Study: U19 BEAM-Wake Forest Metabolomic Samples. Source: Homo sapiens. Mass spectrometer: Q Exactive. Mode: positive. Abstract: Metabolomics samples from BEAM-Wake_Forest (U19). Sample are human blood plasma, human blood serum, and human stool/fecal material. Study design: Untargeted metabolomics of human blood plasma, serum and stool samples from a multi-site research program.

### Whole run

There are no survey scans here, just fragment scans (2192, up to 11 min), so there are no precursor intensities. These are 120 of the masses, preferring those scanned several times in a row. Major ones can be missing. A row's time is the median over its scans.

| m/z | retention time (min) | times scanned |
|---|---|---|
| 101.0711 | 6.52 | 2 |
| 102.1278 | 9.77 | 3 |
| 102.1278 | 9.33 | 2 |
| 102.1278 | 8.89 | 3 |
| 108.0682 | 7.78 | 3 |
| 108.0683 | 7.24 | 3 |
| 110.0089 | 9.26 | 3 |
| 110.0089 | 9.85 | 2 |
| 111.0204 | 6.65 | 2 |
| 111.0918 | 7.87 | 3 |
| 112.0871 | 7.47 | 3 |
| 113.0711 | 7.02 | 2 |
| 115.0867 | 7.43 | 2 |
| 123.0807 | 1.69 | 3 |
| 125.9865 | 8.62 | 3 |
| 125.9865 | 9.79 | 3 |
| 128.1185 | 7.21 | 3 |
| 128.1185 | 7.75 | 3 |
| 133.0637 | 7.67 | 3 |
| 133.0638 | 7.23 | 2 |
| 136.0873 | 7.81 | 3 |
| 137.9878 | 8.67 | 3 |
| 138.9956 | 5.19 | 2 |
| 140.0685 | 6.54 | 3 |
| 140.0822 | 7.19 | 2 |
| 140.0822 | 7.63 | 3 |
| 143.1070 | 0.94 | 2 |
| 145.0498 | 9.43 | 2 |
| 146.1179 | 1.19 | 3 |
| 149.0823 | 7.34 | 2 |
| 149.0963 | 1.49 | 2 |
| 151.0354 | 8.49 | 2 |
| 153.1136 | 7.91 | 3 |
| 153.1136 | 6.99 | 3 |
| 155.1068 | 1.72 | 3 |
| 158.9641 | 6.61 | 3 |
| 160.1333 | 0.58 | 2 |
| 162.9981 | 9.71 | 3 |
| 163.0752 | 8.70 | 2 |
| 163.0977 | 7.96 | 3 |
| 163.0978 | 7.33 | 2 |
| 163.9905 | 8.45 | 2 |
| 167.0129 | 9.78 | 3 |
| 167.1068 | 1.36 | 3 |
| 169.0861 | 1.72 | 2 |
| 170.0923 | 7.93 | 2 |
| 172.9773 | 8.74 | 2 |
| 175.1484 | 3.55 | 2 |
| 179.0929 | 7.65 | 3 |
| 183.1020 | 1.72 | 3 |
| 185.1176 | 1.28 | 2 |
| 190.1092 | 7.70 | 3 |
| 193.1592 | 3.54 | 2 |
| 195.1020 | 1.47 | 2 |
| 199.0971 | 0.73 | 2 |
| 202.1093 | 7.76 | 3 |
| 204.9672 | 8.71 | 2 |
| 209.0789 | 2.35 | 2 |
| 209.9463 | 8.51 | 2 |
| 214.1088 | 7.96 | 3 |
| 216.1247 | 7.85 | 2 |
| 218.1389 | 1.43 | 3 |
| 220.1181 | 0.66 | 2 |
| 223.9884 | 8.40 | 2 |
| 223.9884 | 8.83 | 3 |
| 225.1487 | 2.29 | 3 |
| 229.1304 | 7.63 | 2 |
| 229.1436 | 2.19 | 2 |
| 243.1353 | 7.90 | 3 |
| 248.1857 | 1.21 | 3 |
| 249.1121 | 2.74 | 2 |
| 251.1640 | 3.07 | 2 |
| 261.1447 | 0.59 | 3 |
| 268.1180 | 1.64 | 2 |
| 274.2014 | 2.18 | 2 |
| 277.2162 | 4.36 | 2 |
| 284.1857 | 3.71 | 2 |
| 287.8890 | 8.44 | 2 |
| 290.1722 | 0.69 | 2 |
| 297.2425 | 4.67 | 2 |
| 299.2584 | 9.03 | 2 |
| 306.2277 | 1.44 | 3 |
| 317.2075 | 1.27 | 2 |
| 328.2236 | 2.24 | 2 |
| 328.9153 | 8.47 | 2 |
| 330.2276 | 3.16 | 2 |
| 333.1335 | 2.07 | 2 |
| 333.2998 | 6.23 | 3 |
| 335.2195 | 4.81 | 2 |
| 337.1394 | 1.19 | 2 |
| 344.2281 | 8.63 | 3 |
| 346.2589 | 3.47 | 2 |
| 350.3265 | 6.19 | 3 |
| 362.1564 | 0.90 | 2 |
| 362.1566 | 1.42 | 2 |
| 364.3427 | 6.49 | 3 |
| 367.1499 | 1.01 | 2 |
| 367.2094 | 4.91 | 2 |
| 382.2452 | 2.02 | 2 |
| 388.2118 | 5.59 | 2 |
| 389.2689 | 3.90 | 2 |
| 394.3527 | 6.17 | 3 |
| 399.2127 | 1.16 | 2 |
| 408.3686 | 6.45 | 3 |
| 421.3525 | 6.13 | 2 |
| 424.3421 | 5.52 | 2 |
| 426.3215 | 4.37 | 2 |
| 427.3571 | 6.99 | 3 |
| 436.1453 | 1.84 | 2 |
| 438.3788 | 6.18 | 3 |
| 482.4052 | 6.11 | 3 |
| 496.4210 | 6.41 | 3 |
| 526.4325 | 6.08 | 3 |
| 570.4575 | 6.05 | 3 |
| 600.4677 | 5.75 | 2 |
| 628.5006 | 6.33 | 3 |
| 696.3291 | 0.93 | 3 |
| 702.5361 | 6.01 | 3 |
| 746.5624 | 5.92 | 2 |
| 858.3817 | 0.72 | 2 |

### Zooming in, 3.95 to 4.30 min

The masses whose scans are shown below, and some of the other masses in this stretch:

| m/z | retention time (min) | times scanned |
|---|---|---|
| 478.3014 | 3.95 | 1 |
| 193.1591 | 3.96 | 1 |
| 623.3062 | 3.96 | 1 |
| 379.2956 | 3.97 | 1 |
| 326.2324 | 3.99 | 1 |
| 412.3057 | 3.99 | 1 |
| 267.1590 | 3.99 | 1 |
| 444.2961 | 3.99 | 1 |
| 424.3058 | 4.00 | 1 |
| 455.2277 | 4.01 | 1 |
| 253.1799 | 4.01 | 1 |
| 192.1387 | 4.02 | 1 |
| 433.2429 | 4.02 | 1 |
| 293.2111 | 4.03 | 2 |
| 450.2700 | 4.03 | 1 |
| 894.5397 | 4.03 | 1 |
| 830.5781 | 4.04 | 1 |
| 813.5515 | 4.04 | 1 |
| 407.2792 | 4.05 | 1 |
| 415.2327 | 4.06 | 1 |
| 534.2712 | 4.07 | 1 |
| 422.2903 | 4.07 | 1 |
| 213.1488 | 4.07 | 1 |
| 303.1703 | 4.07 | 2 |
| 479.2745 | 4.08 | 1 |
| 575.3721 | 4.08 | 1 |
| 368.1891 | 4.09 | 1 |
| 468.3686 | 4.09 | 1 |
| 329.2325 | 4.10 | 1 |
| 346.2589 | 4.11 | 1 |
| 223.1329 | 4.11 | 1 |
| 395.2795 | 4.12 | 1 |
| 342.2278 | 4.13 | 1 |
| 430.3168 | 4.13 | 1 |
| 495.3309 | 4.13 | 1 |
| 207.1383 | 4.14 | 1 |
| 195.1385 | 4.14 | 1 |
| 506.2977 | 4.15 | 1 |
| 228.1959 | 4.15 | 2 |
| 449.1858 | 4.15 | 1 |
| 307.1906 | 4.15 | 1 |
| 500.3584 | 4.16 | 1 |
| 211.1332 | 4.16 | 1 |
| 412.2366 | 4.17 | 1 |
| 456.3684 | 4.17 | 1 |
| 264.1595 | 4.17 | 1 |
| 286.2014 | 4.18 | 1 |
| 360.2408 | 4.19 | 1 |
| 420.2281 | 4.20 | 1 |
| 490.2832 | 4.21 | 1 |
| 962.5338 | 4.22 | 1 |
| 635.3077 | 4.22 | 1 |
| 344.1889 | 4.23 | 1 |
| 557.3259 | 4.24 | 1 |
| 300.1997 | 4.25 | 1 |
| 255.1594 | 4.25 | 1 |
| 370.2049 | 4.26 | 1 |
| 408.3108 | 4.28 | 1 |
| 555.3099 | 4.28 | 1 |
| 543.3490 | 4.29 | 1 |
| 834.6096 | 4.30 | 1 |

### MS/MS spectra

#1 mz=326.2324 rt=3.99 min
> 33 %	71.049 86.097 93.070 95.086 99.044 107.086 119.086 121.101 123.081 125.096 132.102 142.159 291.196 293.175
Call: Best ion formula, uncertain: C18H32NO4+.

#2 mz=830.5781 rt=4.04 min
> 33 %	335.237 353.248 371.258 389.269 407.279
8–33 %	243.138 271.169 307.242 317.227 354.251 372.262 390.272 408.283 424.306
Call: Likely 3-Dehydrocholic acid, CC(CCC(=O)O)C1CCC2C3C(O)CC4CC(=O)CCC4(C)C3CC(O)C12C or a close isomer (C24H38O5, [2M+NH4]+). Another ion of the same compound would help confirm this.

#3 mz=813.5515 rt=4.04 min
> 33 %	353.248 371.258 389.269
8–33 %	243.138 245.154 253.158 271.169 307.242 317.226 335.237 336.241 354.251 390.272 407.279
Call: Comes out with scan 2, and the two masses fit one molecule, C24H38O5, as [2M+NH4]+ there and [2M+H]+ here. The ion is then C48H77O10+.

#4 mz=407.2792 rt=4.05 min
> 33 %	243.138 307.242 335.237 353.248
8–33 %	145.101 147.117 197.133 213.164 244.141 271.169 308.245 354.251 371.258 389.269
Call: Elutes with scan 2, and together they fit one molecule, C24H38O5, as [2M+NH4]+ there and [M+H]+ here. Without that clue: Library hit: 3-alpha-7-beta-12-keto; C24H38O5; [M+H]+; CC(CCC(=O)O)C1CCC2C3C(O)CC4CC(O)CCC4(C)C3CC(=O)C12C.

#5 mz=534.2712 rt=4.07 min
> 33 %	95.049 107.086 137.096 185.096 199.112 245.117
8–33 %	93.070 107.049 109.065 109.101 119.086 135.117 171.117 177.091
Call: Likely formula C28H36O9 ([M+NH4]+, ion C28H40NO9+). This scan alone may not settle the call.

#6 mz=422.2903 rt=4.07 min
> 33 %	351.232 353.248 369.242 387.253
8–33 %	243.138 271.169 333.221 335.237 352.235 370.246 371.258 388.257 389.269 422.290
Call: Likely formula C24H36O5 ([M+NH4]+, ion C24H40NO5+). Likely class: Steroids and steroid derivatives.
Chance of each structure for C24H36O5 [M+NH4]+: 3a-7,12-diketo-cholanic-acid, CC(CCC(=O)O)C1CCC2C3C(=O)CC4CC(O)CCC4(C)C3CC(=O)C12C: 15% | 3alpha,12alpha-Dihydroxy-6-oxo-5beta-chol-7-en-24-oic Acid, CC(CCC(=O)O)C1CCC2C3=CC(=O)C4CC(O)CCC4(C)C3CC(O)C21C: 6% | 6,7-diketolithocholic acid, CC(CCC(=O)O)C1CCC2C3C(=O)C(=O)C4CC(O)CCC4(C)C3CCC12C: 5% | other: 74%

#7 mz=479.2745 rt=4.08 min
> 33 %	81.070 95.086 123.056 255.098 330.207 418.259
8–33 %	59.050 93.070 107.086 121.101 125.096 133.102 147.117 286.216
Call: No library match. Ranked ion formulas (unconfirmed): C25H39N2O7+, score 0.52. Small ions: 147.117 C11H15+, 123.056 C6H7N2O+, 95.086 C7H11+, 81.070 C6H9+, 59.050 C3H7O+.

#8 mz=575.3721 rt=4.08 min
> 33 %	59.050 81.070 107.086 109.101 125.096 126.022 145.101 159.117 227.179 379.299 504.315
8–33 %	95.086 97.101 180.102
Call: [M+NH4]+ of C29H51NO7S; a weak lead is CC(CCCC(C)C1CCC2C3C(O)CC4CC(O)CCC4(C)C3CC(O)C12C)C(=O)NCCS(=O)(=O)O or something close to it. Likely class: Steroids and steroid derivatives.
Chance of each structure for C29H51NO7S [M+NH4]+: CC(CCCC(C)C1CCC2C3C(O)CC4CC(O)CCC4(C)C3CC(O)C12C)C(=O)NCCS(=O)(=O)O: 25% | other: 75%

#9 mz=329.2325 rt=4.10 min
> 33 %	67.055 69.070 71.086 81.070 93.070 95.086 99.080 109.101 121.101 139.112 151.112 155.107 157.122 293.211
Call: Likely formula C18H32O5 ([M+H]+, ion C18H33O5+).

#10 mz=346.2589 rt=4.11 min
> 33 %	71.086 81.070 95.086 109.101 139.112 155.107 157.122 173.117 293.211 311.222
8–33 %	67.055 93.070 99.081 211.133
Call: Elutes with scan 9, and the two masses fit one molecule, C18H32O5, as [M+H]+ there and [M+NH4]+ here. The ion is then C18H36NO5+.

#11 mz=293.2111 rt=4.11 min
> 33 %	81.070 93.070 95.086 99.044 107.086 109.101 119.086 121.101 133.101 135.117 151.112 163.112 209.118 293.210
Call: Appears at about the same time as scan 9, and together they fit one molecule, C18H32O5, as [M+H]+ there and [M+H-2H2O]+ here. The ion is then C18H29O3+.

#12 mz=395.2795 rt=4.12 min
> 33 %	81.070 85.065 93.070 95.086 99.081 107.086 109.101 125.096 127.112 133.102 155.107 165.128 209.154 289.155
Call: The ion is C23H39O5+.

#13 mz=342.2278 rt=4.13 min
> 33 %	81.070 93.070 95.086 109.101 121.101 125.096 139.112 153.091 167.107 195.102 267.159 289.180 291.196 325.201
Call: The ion is C18H32NO5+.

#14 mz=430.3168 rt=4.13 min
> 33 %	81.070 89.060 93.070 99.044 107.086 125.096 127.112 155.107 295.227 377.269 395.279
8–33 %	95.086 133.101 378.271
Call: Likely formula C23H40O6 ([M+NH4]+, ion C23H44NO6+).

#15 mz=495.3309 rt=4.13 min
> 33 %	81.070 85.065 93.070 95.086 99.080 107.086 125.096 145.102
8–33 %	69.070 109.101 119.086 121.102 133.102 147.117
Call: The ion is C28H47O7+.
Chance of each structure for C28H46O7 [M+H]+: Pladienolide A, CCC(O)C(C)C1OC1CC(C)C=CC=C(C)C1OC(=O)CC(O)CCC(C)(O)C(O)C=CC1C: 10% | CCC(O)C(C)C1OC1CC(C)C=CC=CC1OC(=O)C(C)C(O)CCC(C)(O)C(O)C=CC1C: 7% | CCC(O)C(C)C1OC1CC(C)(O)C=CC=C(C)C1OC(=O)CC(O)CCC(C)(O)CC=CC1C: 4% | CCC(O)C(C)C1OC1CC(C)C=CC=C(C)C1OC(=O)CC(O)CCC(C)(O)CCC(=O)C1C: 3% | other: 76%

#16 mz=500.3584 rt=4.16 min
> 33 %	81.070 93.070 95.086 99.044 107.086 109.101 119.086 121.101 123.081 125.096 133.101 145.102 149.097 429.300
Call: Likely formula C27H46O7 ([M+NH4]+, ion C27H50NO7+).

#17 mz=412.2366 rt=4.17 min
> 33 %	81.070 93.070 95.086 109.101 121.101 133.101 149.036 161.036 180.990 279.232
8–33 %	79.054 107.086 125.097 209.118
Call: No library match. No formula scored well. Small ions: 133.101 C10H13+, 109.101 C8H13+, 95.086 C7H11+, 93.070 C7H9+, 81.070 C6H9+.

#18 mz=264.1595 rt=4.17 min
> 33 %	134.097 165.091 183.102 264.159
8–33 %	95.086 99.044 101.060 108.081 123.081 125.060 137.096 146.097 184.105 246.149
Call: The ion is C15H22NO3+.

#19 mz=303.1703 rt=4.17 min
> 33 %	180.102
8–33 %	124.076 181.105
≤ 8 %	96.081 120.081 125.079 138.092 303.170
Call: Best ion formula, uncertain: C17H23N2O3+.

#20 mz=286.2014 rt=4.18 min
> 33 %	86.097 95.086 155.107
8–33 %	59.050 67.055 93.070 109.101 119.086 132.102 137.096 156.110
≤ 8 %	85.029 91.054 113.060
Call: The ion is C15H28NO4+.

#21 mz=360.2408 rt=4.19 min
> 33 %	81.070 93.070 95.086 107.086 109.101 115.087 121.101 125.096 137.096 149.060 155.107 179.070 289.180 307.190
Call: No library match. No formula scored well. Small ions: 125.096 C8H13O+, 109.101 C8H13+, 95.086 C7H11+, 93.070 C7H9+, 81.070 C6H9+.

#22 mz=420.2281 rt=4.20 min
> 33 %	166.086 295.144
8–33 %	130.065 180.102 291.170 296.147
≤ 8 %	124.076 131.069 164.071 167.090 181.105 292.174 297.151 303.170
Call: Best ion formula, uncertain: C25H30N3O3+.

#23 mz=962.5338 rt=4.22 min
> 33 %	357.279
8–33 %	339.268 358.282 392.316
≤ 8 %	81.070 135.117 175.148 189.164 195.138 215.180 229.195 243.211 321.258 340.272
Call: Likely CC(CCC(=O)O)C1CCC2C3CCC4CC(OS(=O)(=O)O)CCC4(C)C3CC(O)C12C or a close isomer (C24H40O7S, [2M+NH4]+). Another ion of the same compound would help confirm this.

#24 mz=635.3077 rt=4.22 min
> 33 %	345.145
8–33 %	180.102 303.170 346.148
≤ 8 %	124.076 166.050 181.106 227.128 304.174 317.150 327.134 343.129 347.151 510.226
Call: Likely formula C34H42N4O8 ([M+H]+, ion C34H43N4O8+).

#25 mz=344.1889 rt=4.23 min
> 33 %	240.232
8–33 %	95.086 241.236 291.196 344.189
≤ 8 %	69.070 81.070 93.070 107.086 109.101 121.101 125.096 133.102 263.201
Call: Best ion formula, uncertain: C17H30NO4S+. The call may need more than this one scan.

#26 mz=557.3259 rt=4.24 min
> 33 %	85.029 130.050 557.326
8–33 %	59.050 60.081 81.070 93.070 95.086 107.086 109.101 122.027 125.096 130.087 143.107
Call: Best ion formula, uncertain: C28H49N2O7S+. Another ion of the same compound would help confirm this.

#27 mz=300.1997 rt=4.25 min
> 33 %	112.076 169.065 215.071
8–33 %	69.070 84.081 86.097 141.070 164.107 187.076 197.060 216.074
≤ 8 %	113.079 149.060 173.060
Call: Best ion formula, uncertain: C16H30NO2S+. This scan alone may not settle the call.

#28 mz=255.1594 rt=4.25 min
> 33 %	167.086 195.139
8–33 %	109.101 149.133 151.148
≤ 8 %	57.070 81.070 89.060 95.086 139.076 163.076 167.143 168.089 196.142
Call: The ion is C14H23O4+.

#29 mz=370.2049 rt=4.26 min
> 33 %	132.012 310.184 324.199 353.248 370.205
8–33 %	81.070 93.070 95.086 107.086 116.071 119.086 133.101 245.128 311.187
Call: Likely formula C19H31NO4S ([M+H]+, ion C19H32NO4S+).

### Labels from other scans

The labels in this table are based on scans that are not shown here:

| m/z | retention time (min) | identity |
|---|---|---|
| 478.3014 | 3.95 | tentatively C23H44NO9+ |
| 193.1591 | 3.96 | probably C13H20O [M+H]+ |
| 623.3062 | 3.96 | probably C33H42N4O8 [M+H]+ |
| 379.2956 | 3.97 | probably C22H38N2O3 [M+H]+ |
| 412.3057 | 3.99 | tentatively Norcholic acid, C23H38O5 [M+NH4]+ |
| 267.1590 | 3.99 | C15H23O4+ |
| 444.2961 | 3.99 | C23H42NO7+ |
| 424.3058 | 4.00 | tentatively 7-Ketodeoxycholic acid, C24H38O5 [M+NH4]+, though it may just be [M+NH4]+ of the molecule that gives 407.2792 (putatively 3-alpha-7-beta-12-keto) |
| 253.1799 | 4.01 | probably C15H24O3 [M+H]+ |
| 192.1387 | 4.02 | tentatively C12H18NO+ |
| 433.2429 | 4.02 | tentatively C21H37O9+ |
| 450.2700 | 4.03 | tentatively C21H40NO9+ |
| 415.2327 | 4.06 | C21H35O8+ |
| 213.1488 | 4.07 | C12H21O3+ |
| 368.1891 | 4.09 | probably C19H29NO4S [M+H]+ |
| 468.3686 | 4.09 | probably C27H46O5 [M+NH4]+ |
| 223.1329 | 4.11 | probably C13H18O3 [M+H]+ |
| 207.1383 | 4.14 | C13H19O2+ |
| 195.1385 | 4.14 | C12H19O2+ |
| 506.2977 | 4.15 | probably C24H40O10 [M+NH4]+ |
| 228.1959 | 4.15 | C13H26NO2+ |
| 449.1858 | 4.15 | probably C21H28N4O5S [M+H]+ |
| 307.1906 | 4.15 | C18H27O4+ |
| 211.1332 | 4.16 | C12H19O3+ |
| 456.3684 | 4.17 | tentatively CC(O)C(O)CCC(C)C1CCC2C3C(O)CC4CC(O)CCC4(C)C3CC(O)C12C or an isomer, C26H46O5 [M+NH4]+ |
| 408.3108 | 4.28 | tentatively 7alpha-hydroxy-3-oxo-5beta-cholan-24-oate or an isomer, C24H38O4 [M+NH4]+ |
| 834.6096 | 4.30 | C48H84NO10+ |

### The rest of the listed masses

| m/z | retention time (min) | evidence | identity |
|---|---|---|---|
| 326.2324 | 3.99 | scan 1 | tentatively C18H32NO4+ |
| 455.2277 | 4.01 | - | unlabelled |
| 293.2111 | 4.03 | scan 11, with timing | probably [M+H-2H2O]+ of the molecule that gives 329.2325 (C18H32O5) |
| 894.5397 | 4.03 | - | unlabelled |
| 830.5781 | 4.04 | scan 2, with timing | likely 3-Dehydrocholic acid or an isomer, C24H38O5 [2M+NH4]+, though it may just be [2M+NH4]+ of the molecule that gives 407.2792 (putatively 3-alpha-7-beta-12-keto) |
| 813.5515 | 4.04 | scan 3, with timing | probably [2M+H]+ of the molecule that gives 407.2792 (putatively 3-alpha-7-beta-12-keto) |
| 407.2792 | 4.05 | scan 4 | putatively 3-alpha-7-beta-12-keto, C24H38O5 [M+H]+ |
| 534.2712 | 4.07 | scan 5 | probably C28H36O9 [M+NH4]+ |
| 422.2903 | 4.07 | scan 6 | probably C24H36O5 [M+NH4]+ |
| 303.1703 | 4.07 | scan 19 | tentatively C17H23N2O3+ |
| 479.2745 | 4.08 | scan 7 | unlabelled |
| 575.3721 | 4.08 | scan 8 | tentatively CC(CCCC(C)C1CCC2C3C(O)CC4CC(O)CCC4(C)C3CC(O)C12C)C(=O)NCCS(=O)(=O)O or an isomer, C29H51NO7S [M+NH4]+ |
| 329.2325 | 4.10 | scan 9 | probably C18H32O5 [M+H]+ |
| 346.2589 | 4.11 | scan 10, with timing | probably [M+NH4]+ of the molecule that gives 329.2325 (C18H32O5) |
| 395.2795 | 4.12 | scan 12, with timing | probably [M+H-H2O]+ of the molecule that gives 430.3168 (C23H40O6) |
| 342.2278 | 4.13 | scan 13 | C18H32NO5+ |
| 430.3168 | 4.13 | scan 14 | probably C23H40O6 [M+NH4]+ |
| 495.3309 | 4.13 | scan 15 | C28H47O7+ |
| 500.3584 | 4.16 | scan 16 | probably C27H46O7 [M+NH4]+ |
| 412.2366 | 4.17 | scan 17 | unlabelled |
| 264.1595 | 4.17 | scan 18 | C15H22NO3+ |
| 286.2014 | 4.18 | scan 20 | C15H28NO4+ |
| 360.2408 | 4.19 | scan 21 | unlabelled |
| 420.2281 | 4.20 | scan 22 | tentatively C25H30N3O3+ |
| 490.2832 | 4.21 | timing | probably [M+NH4]+ of the molecule that gives 962.5338 (C24H40O7S) |
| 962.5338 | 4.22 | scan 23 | likely CC(CCC(=O)O)C1CCC2C3CCC4CC(OS(=O)(=O)O)CCC4(C)C3CC(O)C12C or an isomer, C24H40O7S [2M+NH4]+ |
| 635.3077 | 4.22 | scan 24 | probably C34H42N4O8 [M+H]+ |
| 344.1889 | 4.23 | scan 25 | tentatively C17H30NO4S+ |
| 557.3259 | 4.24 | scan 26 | tentatively C28H49N2O7S+ |
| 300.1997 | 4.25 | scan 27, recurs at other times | tentatively C16H30NO2S+ (perhaps background, or a peak's tail) |
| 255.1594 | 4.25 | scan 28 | C14H23O4+ |
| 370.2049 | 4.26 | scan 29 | probably C19H31NO4S [M+H]+ |
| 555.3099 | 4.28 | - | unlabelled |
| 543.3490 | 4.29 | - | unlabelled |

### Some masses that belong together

- At 4.05 min, 2 masses probably come from one molecule, putatively 3-alpha-7-beta-12-keto (C24H38O5): 407.2792 [M+H]+ and 813.5515 [2M+H]+.
- At 4.10 min, 3 masses probably come from one molecule, C18H32O5: 329.2325 [M+H]+, 346.2589 [M+NH4]+ and 293.2111 [M+H-2H2O]+.
- At 4.13 min, 2 masses probably come from one molecule, C23H40O6: 430.3168 [M+NH4]+ and 395.2795 [M+H-H2O]+.
- At 4.22 min, 2 masses probably come from one molecule, likely CC(CCC(=O)O)C1CCC2C3CCC4CC(OS(=O)(=O)O)CCC4(C)C3CC(O)C12C or an isomer (C24H40O7S): 962.5338 [2M+NH4]+ and 490.2832 [M+NH4]+.